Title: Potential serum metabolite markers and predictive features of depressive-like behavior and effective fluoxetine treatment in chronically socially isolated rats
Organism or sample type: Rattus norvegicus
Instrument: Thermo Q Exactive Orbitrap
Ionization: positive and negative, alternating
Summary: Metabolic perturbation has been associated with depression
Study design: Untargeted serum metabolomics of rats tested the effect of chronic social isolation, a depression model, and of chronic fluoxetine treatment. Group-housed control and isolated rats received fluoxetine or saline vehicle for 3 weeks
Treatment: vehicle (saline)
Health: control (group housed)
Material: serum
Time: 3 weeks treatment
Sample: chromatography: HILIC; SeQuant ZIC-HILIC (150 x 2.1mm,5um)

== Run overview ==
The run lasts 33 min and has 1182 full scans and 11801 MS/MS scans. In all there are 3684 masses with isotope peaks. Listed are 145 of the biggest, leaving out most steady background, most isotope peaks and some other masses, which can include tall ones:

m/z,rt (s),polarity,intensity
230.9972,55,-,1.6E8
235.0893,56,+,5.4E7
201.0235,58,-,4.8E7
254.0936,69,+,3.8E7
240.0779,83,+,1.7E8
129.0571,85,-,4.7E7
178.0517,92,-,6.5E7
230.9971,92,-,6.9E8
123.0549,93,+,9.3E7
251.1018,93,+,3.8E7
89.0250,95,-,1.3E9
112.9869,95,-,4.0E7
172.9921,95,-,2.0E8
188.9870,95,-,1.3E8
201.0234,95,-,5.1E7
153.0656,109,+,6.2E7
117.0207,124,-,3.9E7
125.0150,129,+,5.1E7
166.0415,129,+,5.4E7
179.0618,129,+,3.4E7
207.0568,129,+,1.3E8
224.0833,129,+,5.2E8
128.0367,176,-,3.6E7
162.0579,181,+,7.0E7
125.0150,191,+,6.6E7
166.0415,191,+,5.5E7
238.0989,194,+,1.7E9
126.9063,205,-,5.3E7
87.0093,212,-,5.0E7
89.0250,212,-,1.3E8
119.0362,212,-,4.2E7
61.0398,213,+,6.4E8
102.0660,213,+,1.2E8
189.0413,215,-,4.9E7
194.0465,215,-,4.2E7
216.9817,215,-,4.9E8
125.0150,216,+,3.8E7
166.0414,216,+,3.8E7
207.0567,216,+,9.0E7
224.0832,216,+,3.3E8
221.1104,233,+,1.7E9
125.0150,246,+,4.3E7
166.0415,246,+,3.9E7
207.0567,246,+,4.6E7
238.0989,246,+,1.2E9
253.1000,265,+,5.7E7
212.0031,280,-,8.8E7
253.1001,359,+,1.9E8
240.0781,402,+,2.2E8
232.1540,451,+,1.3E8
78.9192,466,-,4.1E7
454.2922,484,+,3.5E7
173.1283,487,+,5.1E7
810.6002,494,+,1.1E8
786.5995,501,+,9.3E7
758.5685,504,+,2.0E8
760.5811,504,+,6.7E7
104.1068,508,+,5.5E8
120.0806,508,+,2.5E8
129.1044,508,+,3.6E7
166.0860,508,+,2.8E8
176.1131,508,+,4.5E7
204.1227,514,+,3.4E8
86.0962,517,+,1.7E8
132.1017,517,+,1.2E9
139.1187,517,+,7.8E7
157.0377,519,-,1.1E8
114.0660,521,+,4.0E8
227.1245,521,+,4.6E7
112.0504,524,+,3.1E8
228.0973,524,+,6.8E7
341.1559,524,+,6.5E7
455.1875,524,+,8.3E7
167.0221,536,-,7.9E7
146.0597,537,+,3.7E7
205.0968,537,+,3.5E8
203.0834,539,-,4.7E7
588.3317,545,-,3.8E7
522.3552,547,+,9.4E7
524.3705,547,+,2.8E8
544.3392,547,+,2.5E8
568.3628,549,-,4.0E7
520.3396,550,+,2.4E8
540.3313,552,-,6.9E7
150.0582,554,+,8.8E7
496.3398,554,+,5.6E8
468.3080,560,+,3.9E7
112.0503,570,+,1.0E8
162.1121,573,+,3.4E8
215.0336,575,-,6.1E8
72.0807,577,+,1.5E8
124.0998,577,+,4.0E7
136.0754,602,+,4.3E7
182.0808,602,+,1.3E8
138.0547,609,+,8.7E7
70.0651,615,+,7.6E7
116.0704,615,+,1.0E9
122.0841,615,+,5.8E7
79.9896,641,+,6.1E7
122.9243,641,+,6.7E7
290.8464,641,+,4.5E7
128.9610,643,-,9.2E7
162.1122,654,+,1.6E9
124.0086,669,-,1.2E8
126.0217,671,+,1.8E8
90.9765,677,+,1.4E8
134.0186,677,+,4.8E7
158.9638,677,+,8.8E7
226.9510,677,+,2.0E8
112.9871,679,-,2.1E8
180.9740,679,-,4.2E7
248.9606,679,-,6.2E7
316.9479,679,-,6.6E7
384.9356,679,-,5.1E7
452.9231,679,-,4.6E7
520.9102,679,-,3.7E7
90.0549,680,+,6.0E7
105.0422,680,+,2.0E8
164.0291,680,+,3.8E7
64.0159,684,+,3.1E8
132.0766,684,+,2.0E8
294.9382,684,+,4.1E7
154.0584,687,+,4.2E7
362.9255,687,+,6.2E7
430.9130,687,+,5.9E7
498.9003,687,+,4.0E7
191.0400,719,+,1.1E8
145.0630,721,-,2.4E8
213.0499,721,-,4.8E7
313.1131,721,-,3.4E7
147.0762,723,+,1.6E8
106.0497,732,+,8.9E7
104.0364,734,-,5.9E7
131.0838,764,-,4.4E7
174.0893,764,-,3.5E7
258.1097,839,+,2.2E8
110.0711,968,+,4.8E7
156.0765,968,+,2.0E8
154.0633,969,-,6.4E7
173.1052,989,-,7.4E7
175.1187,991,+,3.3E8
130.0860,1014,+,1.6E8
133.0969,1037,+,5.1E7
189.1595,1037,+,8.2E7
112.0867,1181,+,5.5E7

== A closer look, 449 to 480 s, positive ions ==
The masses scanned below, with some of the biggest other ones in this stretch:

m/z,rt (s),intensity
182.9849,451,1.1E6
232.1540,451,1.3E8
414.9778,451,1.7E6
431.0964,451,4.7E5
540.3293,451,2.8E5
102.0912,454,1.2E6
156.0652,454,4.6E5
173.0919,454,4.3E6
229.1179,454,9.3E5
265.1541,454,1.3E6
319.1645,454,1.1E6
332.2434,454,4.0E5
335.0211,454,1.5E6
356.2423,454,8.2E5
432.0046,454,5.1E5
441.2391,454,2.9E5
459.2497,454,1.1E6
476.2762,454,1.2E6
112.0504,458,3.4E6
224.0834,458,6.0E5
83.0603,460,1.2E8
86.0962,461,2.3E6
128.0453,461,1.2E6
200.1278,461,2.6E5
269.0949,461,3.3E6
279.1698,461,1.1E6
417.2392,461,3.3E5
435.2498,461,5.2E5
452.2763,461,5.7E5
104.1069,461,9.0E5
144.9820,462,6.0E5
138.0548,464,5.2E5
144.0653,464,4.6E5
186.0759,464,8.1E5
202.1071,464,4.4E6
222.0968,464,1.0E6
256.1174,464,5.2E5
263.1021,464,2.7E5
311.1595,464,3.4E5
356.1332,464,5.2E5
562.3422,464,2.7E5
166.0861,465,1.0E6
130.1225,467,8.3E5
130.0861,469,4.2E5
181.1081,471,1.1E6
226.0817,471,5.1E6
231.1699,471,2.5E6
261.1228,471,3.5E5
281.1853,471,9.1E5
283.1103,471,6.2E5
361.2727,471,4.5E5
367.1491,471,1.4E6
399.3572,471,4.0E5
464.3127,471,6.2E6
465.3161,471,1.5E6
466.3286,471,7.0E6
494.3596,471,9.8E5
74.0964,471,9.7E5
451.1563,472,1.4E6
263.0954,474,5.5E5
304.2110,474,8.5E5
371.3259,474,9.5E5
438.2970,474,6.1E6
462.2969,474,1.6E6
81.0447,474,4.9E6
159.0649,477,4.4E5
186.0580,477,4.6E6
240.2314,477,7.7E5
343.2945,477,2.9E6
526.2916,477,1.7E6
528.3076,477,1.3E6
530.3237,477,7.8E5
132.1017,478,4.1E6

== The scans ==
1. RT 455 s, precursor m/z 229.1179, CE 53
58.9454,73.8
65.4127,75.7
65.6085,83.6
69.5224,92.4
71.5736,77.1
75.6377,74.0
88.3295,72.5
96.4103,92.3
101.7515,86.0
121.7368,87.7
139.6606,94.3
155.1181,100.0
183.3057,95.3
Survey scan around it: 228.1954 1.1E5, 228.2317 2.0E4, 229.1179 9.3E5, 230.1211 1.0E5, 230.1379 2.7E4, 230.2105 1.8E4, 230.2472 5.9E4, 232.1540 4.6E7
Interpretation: Tentative composition C10H17N2O4+. This scan alone may not settle the call. Much of the strong signal is not assigned to this ion.

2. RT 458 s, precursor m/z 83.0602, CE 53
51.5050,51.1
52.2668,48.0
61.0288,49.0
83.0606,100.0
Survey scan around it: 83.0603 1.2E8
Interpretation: Ion formula C4H7N2+; adduct and structure open. This scan alone may not settle the call. Much of the strong signal is not assigned to this ion.

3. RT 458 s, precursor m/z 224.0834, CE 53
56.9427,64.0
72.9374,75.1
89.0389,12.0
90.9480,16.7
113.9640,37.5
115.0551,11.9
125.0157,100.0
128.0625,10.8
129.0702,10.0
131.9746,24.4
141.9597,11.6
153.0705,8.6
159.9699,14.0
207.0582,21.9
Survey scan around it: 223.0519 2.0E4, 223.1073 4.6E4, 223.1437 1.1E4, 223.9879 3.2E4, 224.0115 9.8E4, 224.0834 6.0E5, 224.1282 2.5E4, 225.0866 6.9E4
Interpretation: Ion formula C12H15ClNO+; adduct and structure open. Much of the strong signal is not assigned to this ion.

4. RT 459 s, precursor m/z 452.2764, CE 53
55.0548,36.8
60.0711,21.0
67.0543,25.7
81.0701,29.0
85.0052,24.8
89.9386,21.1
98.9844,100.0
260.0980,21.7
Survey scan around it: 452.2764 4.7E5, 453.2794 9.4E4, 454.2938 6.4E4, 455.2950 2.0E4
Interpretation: Tentative composition C21H43NO7P+.
Peak assignments:
  55.0548 C4H7+
  67.0543 C5H7+
  81.0701 C6H9+
  85.0052 H6O3P+
  98.9844 H4O4P+

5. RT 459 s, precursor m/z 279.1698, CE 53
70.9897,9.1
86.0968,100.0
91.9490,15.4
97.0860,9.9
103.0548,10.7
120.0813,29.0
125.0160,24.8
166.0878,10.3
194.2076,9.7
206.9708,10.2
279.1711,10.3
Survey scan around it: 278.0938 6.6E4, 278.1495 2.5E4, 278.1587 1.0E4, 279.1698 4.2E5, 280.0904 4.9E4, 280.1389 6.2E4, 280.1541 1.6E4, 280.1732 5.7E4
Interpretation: [M+H]+ of C15H22N2O3; probably H-Ile-Phe, CCC(C)C(N)C(=O)NC(Cc1ccccc1)C(=O)O or a near isomer. Class: Carboxylic acids and derivatives.
Peak assignments:
  86.0968 C5H12N+ (C10H11NO3 lost)
  103.0548 C8H7+ (C7H16N2O3 lost)
  120.0813 C8H10N+ (C7H13NO3 lost)
  166.0878 C9H12NO2+ (C6H11NO lost)
  279.1711 C15H23N2O3+ precursor
Structure candidates for C15H22N2O3 [M+H]+, most likely first:
  34% H-Ile-Phe, CCC(C)C(N)C(=O)NC(Cc1ccccc1)C(=O)O
  22% H-Leu-Phe-OH, CC(C)CC(N)C(=O)NC(Cc1ccccc1)C(=O)O
  44% not listed

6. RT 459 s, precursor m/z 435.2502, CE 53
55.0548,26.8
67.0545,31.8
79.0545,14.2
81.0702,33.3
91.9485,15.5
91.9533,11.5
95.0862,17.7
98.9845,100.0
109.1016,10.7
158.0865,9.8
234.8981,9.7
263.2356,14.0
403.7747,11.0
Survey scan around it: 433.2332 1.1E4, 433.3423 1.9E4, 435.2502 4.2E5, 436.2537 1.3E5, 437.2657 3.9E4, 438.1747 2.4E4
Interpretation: Tentative composition C21H40O7P+. This ion alone may not settle the call.
Peak assignments:
  55.0548 C4H7+
  67.0545 C5H7+
  79.0545 C6H7+
  81.0702 C6H9+
  95.0862 C7H11+
  98.9845 H4O4P+
  109.1016 C8H13+

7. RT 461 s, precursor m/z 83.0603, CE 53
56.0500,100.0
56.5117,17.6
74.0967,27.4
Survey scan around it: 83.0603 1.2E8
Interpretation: Ion C4H7N2+, likely [M+H]+ of C4H6N2; structure open.
Peak assignments:
  56.0500 C3H6N+ (HCN lost)
Structure candidates for C4H6N2 [M+H]+, most likely first:
  21% Fomepizole, Cc1cn[nH]c1
  7% 4-methylimidazole, Cc1cnc[nH]1
  72% not listed

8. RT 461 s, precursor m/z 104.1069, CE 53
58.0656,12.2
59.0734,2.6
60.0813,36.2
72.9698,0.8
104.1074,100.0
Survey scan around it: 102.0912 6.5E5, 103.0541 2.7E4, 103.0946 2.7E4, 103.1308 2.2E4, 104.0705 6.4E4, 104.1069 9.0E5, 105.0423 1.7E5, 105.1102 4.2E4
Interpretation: Tentatively Choline, C[N+](C)(C)CCO or a related isomer (C5H14NO, [M]+). Class: Organonitrogen compounds.
Peak assignments:
  58.0656 C3H8N+ (C2H6O lost)
  60.0813 C3H10N+ (C2H4O lost)
  104.1074 C5H14NO+ precursor
Structure candidates for C5H14NO [M]+, most likely first:
  47% Choline, C[N+](C)(C)CCO
  53% not listed

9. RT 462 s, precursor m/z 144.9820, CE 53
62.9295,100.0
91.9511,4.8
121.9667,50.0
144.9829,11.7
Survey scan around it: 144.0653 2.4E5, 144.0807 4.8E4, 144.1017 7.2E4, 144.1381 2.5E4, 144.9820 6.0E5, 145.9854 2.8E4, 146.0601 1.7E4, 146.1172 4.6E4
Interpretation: Reads as inorganic or metal-containing ion. This scan alone may not settle the call.

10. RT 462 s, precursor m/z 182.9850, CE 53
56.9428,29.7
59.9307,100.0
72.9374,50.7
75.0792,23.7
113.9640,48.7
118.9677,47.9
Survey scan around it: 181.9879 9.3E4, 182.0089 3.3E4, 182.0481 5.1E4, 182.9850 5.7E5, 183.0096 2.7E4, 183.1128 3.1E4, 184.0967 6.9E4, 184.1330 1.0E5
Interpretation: Reads as inorganic or metal-containing ion.

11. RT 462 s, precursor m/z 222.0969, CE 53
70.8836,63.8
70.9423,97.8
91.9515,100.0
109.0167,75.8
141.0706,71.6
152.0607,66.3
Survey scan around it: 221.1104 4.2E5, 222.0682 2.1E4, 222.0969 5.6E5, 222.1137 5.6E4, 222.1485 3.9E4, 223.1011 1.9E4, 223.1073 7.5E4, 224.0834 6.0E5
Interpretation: Tentative composition C8H16NO6+. This scan alone may not settle the call. Much of the strong signal is not assigned to this ion.

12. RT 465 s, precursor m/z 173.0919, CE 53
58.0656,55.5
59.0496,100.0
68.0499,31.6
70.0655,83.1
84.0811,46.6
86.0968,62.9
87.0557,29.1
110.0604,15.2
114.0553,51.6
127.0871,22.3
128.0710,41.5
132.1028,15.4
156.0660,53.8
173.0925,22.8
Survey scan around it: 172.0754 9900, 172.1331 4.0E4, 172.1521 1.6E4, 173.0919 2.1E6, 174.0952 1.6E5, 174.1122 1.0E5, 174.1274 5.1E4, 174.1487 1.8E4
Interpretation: [M+H]+ of C7H12N2O3; best candidate, uncertain: prop-2-enyl (2S)-2,4-diamino-4-oxobutanoate, C=CCOC(=O)C(N)CC(N)=O.
Peak assignments:
  58.0656 C3H8N+ (C4H5NO3 lost)
  59.0496 C3H7O+ (C4H6N2O2 lost)
  68.0499 C4H6N+ (C3H7NO3 lost)
  70.0655 C4H8N+ (C3H5NO3 lost)
  84.0811 C5H10N+ (C2H3NO3 lost)
  86.0968 C5H12N+ (C2HNO3 lost)
  87.0557 C3H7N2O+ (C4H6O2 lost)
  110.0604 C6H8NO+ (CH5NO2 lost)
  114.0553 C5H8NO2+ (C2H5NO lost)
  127.0871 C6H11N2O+ (CH2O2 lost)
  128.0710 C6H10NO2+ (CH3NO lost)
  156.0660 C7H10NO3+ (NH3 lost)
  173.0925 C7H13N2O3+ precursor
Structure candidates for C7H12N2O3 [M+H]+, most likely first:
  54% prop-2-enyl (2S)-2,4-diamino-4-oxobutanoate, C=CCOC(=O)C(N)CC(N)=O
  4% 4-amino-4-oxo-2-(prop-2-enylamino)butanoic acid, C=CCNC(CC(N)=O)C(=O)O
  42% not listed

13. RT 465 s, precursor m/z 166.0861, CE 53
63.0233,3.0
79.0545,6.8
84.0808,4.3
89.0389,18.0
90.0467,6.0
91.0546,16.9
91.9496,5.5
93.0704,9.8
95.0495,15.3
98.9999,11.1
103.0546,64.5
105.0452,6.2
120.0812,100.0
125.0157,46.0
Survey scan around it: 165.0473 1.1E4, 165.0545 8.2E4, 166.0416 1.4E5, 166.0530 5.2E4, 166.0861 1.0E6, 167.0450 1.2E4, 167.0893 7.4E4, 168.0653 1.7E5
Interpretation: [M+H]+ of C9H11NO2; probably Phenylalanine, NC(Cc1ccccc1)C(=O)O or a near isomer.
Peak assignments:
  79.0545 C6H7+ (C3H5NO2 lost)
  84.0808 C5H10N+ (C4H2O2 lost)
  89.0389 C7H5+ (C2H7NO2 lost)
  91.0546 C7H7+ (C2H5NO2 lost)
  93.0704 C7H9+ (C2H3NO2 lost)
  95.0495 C6H7O+ (C3H5NO lost)
  103.0546 C8H7+ (CH5NO2 lost)
  120.0812 C8H10N+ (CH2O2 lost)
Structure candidates for C9H11NO2 [M+H]+, most likely first:
  46% Phenylalanine, NC(Cc1ccccc1)C(=O)O
  54% not listed

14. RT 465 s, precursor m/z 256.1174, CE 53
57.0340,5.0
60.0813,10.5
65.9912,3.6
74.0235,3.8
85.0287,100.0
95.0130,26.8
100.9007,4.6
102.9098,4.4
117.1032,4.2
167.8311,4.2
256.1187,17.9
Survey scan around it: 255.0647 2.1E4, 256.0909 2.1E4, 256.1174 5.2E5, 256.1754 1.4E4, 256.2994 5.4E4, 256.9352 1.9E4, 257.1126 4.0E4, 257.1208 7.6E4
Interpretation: [M+H]+ of C12H17NO5; best candidate, uncertain: 2-furoylcarnitine, C[N+](C)(C)CC(CC(=O)[O-])OC(=O)c1ccco1.
Peak assignments:
  57.0340 C3H5O+ (C9H13NO4 lost)
  60.0813 C3H10N+ (C9H8O5 lost)
  85.0287 C4H5O2+ (C8H13NO3 lost)
  95.0130 C5H3O2+ (C7H15NO3 lost)
  256.1187 C12H18NO5+ precursor
Structure candidates for C12H17NO5 [M+H]+, most likely first:
  59% 2-furoylcarnitine, C[N+](C)(C)CC(CC(=O)[O-])OC(=O)c1ccco1
  41% not listed

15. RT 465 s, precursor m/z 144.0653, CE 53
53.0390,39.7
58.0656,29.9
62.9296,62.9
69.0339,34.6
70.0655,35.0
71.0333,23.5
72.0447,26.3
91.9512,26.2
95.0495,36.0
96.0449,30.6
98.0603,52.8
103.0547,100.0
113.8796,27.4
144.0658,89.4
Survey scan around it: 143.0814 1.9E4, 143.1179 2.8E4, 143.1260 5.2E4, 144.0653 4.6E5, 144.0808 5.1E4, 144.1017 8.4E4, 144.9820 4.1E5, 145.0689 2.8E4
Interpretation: Tentative composition C6H10NO3+.

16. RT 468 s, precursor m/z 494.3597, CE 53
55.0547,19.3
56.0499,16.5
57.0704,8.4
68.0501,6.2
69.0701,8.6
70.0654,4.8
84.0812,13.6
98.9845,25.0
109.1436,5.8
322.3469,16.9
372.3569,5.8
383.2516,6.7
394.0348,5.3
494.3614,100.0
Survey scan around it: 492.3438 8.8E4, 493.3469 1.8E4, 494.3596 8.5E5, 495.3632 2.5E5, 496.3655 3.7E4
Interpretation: Ranked ion formulas (unconfirmed): C25H53NO6P+, score 0.87; C30H49NNaO3+, score 0.10. Top candidate: [M+H]+ of C25H52NO6P. If C25H53NO6P+: assigned product ions: 322.3469 C22H44N+, 98.9845 H4O4P+, 84.0812 C5H10N+, 70.0654 C4H8N+, 69.0701 C5H9+, 68.0501 C4H6N+, 57.0704 C4H9+, 56.0499 C3H6N+, 55.0547 C4H7+.

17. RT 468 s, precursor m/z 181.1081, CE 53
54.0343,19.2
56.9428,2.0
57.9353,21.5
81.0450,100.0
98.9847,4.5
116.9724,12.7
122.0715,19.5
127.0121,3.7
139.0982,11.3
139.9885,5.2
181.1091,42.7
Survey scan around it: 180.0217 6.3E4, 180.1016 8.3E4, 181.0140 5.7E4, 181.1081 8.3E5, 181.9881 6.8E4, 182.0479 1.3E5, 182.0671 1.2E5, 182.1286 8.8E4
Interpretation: [M+H]+ of C8H12N4O; best candidate, uncertain: N-[(4-amino-2-methylpyrimidin-5-yl)methyl]acetamide, CC(=O)NCc1cnc(C)nc1N. Class: Diazines.
Peak assignments:
  54.0343 C3H4N+ (C5H9N3O lost)
  81.0450 C4H5N2+ (C4H8N2O lost)
  122.0715 C6H8N3+ (C2H5NO lost)
  139.0982 C6H11N4+ (C2H2O lost)
  181.1091 C8H13N4O+ precursor
Structure candidates for C8H12N4O [M+H]+, most likely first:
  68% N-[(4-amino-2-methylpyrimidin-5-yl)methyl]acetamide, CC(=O)NCc1cnc(C)nc1N
  32% not listed

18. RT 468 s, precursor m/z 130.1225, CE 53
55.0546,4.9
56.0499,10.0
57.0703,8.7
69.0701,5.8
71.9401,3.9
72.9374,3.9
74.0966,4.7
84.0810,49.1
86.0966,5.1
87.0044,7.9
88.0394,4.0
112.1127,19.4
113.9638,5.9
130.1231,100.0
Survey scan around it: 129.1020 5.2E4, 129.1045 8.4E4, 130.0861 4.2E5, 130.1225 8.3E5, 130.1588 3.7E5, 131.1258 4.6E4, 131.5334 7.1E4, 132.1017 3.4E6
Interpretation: Likely OCCN1CCCCC1 (C7H15NO, [M+H]+). Class: Piperidines. The spectrum may be mixed.
Peak assignments:
  55.0546 C4H7+ (C3H9NO lost)
  56.0499 C3H6N+ (C4H10O lost)
  57.0703 C4H9+ (C3H7NO lost)
  69.0701 C5H9+ (C2H7NO lost)
  74.0966 C4H12N+ (C3H4O lost)
  84.0810 C5H10N+ tetrahydropyridinium (piperidine type)
  86.0966 C5H12N+ (C2H4O lost)
  112.1127 C7H14N+ (H2O lost)
  130.1231 C7H16NO+ precursor
Structure candidates for C7H15NO [M+H]+, most likely first:
  75% OCCN1CCCCC1
  25% not listed

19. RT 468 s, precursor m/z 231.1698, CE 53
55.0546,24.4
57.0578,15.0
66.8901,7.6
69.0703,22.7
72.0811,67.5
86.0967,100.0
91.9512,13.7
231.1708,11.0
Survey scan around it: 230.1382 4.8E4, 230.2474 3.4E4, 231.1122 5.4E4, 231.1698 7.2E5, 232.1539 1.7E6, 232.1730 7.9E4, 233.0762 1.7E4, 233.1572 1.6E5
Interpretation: Tentatively Valylleucine, CC(C)CC(NC(=O)C(N)C(C)C)C(=O)O or a related isomer (C11H22N2O3, [M+H]+).
Peak assignments:
  55.0546 C4H7+ (C7H16N2O3 lost)
  69.0703 C5H9+ (C6H14N2O3 lost)
  72.0811 C4H10N+ (C7H13NO3 lost)
  86.0967 C5H12N+ (C6H11NO3 lost)
  231.1708 C11H23N2O3+ precursor

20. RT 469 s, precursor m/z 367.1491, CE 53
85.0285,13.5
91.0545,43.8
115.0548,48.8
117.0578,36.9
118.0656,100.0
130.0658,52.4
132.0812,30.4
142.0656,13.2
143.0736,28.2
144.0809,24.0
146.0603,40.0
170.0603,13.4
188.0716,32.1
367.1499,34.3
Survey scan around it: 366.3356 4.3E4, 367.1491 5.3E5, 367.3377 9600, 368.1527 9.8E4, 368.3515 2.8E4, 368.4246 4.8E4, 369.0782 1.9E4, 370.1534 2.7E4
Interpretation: Tentatively 1-beta-D-Glucopyranosyl-L-tryptophan, NC(Cc1cn(C2OC(CO)C(O)C(O)C2O)c2ccccc12)C(=O)O or a related isomer (C17H22N2O7, [M+H]+).
Peak assignments:
  85.0285 C4H5O2+
  91.0545 C7H7+
  115.0548 C9H7+
  117.0578 C8H7N+•
  118.0656 C8H8N+
  130.0658 C9H8N+
  132.0812 C9H10N+
  142.0656 C10H8N+
  143.0736 C10H9N+•
  144.0809 C10H10N+
  146.0603 C9H8NO+
  170.0603 C11H8NO+ (C6H15NO6 lost)
  188.0716 C11H10NO2+ (C6H13NO5 lost)
  367.1499 C17H23N2O7+ precursor
Structure candidates for C17H22N2O7 [M+H]+, most likely first:
  19% 1-beta-D-Glucopyranosyl-L-tryptophan, NC(Cc1cn(C2OC(CO)C(O)C(O)C2O)c2ccccc12)C(=O)O
  7% Tryptophan 2-C-mannoside, NC(Cc1c(C2OC(CO)C(O)C(O)C2O)[nH]c2ccccc12)C(=O)O
  3% NC(Cc1c[nH]c2ccccc12)C(=O)OC1C(O)OC(CO)C(O)C1O
  71% not listed

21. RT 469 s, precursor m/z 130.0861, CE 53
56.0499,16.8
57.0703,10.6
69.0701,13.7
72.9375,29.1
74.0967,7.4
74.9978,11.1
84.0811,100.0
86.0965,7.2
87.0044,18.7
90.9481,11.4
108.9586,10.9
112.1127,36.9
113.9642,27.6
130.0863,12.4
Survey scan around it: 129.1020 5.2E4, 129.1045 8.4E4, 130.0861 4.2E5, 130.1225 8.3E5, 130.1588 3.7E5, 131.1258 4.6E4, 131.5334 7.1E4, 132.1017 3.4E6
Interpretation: Ion formula C6H12NO2+; adduct and structure open. The spectrum may be mixed.

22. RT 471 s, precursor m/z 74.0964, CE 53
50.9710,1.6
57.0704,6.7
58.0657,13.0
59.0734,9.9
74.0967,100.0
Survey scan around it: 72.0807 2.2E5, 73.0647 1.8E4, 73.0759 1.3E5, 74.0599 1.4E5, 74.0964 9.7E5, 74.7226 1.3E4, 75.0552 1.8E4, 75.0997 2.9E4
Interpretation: Ion formula C4H12N+; adduct and structure open.
Peak assignments:
  57.0704 C4H9+ (NH3 lost)
  58.0657 C3H8N+ (CH4 lost)
  74.0967 C4H12N+ precursor

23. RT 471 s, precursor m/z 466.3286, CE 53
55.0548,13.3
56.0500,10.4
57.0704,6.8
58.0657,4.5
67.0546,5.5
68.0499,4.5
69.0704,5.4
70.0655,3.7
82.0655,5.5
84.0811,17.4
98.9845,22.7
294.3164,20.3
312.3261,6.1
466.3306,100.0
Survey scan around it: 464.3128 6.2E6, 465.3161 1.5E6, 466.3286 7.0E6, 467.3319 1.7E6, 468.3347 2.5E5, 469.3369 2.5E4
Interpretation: Probably LPE O-18:1, C23H48NO6P, as [M+H]+.
Peak assignments:
  55.0548 C4H7+
  56.0500 C3H6N+
  57.0704 C4H9+
  58.0657 C3H8N+
  67.0546 C5H7+
  68.0499 C4H6N+
  69.0704 C5H9+
  70.0655 C4H8N+
  82.0655 C5H8N+
  84.0811 C5H10N+
  98.9845 H4O4P+
  294.3164 C20H40N+ (C3H9O6P lost)
  312.3261 C20H42NO+ (C3H7O5P lost)
  466.3306 C23H49NO6P+ precursor

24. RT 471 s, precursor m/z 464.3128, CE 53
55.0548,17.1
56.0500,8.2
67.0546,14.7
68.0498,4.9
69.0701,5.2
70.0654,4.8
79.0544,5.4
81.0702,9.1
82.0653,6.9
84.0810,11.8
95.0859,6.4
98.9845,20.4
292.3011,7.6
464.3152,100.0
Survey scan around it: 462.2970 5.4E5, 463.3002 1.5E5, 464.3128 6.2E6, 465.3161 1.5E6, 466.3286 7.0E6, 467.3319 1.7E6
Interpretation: Tentatively the lipid LPE O-18:2 (C23H46NO6P, [M+H]+).
Peak assignments:
  55.0548 C4H7+
  56.0500 C3H6N+
  67.0546 C5H7+
  68.0498 C4H6N+
  69.0701 C5H9+
  70.0654 C4H8N+
  79.0544 C6H7+
  81.0702 C6H9+
  82.0653 C5H8N+
  84.0810 C5H10N+
  95.0859 C7H11+
  98.9845 H4O4P+
  292.3011 C20H38N+ (C3H9O6P lost)
  464.3152 C23H47NO6P+ precursor

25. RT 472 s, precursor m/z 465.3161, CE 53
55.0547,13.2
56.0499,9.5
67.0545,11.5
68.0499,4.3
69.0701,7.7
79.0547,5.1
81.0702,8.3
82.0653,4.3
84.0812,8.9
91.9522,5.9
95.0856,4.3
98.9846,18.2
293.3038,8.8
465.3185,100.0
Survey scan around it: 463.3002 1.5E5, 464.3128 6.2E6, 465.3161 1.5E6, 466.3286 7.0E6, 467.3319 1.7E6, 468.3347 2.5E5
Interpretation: Not annotated.

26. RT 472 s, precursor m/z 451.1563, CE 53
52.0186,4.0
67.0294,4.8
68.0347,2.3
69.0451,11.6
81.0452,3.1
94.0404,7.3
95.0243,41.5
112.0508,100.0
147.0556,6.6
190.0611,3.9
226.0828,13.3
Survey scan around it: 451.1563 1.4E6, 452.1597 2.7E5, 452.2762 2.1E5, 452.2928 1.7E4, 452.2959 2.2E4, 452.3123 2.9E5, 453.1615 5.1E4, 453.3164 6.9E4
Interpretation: Tentative composition C18H23N6O8+.
Peak assignments:
  52.0186 C3H2N+
  67.0294 C3H3N2+
  69.0451 C3H5N2+
  94.0404 C4H4N3+
  95.0243 C4H3N2O+
  112.0508 C4H6N3O+
  147.0556 C8H7N2O+
  226.0828 C9H12N3O4+

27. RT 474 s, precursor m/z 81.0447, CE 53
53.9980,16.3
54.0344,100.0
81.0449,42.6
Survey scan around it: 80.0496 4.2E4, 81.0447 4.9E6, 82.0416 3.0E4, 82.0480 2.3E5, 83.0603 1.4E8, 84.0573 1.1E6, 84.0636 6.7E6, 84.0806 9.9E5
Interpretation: Ion C4H5N2+, likely [M+H]+ of C4H4N2; structure open.
Peak assignments:
  54.0344 C3H4N+ (HCN lost)
  81.0449 C4H5N2+ precursor
Structure candidates for C4H4N2 [M+H]+, most likely first:
  29% Pyrimidine, c1cncnc1
  7% Pyridazine, c1ccnnc1
  7% Pyrazine, c1cnccn1
  57% not listed

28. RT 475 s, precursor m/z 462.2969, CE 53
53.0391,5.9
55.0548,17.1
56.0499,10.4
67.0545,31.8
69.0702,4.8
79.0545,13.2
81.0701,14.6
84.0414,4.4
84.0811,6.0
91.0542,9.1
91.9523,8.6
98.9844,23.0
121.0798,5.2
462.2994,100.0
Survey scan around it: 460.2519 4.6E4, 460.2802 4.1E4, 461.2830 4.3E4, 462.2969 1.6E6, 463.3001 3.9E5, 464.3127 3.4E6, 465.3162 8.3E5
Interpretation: Tentatively the lipid LPE 18:1 (C23H46NO7P, [M+H-H2O]+). This ion alone may not settle the call.
Peak assignments:
  53.0391 C4H5+
  55.0548 C4H7+
  56.0499 C3H6N+
  67.0545 C5H7+
  69.0702 C5H9+
  79.0545 C6H7+
  81.0701 C6H9+
  84.0811 C5H10N+
  91.0542 C7H7+
  98.9844 H4O4P+
  462.2994 C23H45NO6P+ precursor

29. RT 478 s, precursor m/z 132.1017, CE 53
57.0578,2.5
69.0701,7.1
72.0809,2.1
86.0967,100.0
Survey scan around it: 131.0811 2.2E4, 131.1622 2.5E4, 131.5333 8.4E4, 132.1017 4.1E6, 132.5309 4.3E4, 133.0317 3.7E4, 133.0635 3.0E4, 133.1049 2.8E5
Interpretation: Tentatively Isoleucine, CCC(C)C(N)C(=O)O or a related isomer (C6H13NO2, [M+H]+). Class: Carboxylic acids and derivatives.
Peak assignments:
  69.0701 C5H9+ (CH5NO2 lost)
  86.0967 C5H12N+ (CH2O2 lost)
Structure candidates for C6H13NO2 [M+H]+, most likely first:
  26% Isoleucine, CCC(C)C(N)C(=O)O
  9% Leucine, CC(C)CC(N)C(=O)O
  3% Norleucine, CCCCC(N)C(=O)O
  62% not listed

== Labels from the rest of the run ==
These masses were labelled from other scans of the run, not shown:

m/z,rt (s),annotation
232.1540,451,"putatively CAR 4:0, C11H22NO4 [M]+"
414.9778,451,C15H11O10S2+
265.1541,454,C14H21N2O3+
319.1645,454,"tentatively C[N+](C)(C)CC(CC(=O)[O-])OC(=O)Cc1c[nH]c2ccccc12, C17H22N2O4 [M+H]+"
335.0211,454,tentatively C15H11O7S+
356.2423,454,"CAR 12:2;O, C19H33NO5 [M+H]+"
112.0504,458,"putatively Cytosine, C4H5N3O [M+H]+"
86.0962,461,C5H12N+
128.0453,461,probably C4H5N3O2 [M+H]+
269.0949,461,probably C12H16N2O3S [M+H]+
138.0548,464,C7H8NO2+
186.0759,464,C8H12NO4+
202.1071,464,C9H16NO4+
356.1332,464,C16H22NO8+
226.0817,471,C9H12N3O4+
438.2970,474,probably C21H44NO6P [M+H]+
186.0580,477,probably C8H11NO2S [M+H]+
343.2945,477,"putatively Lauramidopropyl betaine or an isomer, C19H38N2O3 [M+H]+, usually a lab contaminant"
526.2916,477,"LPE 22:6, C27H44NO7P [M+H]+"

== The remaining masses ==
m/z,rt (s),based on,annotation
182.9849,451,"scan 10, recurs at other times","probably an inorganic or metal-containing ion (perhaps background, or a peak's tail)"
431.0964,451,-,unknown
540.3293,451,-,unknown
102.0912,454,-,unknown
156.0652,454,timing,"probably [M+H-NH3]+ of the molecule that gives 173.0919 (tentatively prop-2-enyl (2S)-2,4-diamino-4-oxobutanoate)"
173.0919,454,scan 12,"tentatively prop-2-enyl (2S)-2,4-diamino-4-oxobutanoate, C7H12N2O3 [M+H]+"
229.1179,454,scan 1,tentatively C10H17N2O4+ (the spectrum may be mixed)
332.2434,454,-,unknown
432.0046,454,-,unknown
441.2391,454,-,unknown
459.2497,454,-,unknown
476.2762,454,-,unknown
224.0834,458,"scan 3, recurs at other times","probably C12H15ClNO+ (the spectrum may be mixed) (perhaps background, or a peak's tail)"
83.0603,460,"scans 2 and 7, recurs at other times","probably C4H6N2 [M+H]+ (perhaps background, or a peak's tail)"
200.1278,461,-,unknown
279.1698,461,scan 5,"likely H-Ile-Phe or an isomer, C15H22N2O3 [M+H]+"
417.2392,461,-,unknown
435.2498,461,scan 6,tentatively C21H40O7P+
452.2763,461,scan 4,tentatively C21H43NO7P+
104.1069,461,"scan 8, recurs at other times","tentatively Choline or an isomer, C5H14NO [M]+ (perhaps background, or a peak's tail)"
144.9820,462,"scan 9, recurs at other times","probably an inorganic or metal-containing ion (perhaps background, or a peak's tail)"
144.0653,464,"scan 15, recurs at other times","tentatively C6H10NO3+ (perhaps background, or a peak's tail)"
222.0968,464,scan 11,tentatively C8H16NO6+ (the spectrum may be mixed)
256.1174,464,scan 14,"tentatively 2-furoylcarnitine, C12H17NO5 [M+H]+"
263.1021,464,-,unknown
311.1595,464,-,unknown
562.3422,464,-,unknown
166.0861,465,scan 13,"likely Phenylalanine or an isomer, C9H11NO2 [M+H]+"
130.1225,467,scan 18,"likely OCCN1CCCCC1, C7H15NO [M+H]+ (the spectrum may be mixed), usually a lab contaminant"
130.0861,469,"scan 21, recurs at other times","probably C6H12NO2+ (the spectrum may be mixed) (perhaps background, or a peak's tail)"
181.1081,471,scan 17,"tentatively N-[(4-amino-2-methylpyrimidin-5-yl)methyl]acetamide, C8H12N4O [M+H]+"
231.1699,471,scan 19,"tentatively Valylleucine or an isomer, C11H22N2O3 [M+H]+"
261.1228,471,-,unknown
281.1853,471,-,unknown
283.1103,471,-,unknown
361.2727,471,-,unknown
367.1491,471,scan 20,"tentatively 1-beta-D-Glucopyranosyl-L-tryptophan or an isomer, C17H22N2O7 [M+H]+"
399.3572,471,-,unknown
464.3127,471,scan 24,"tentatively LPE O-18:2, C23H46NO6P [M+H]+"
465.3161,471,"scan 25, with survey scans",probably an isotope peak of 464.3127
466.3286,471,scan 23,"likely LPE O-18:1, C23H48NO6P [M+H]+"
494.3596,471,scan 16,unknown
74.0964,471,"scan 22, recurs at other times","C4H12N+ (perhaps background, or a peak's tail)"
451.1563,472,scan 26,tentatively C18H23N6O8+
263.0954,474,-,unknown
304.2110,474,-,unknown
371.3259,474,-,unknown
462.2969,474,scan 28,"tentatively LPE 18:1, C23H46NO7P [M+H-H2O]+"
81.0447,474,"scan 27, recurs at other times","probably C4H4N2 [M+H]+ (perhaps background, or a peak's tail)"
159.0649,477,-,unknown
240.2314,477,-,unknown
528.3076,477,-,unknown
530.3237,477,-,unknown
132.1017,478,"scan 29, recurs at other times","tentatively Isoleucine or an isomer, C6H13NO2 [M+H]+ (perhaps background, or a peak's tail)"

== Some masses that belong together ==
- At 454 s, 2 masses probably come from one molecule, tentatively prop-2-enyl (2S)-2,4-diamino-4-oxobutanoate (C7H12N2O3): 173.0919 [M+H]+ and 156.0652 [M+H-NH3]+.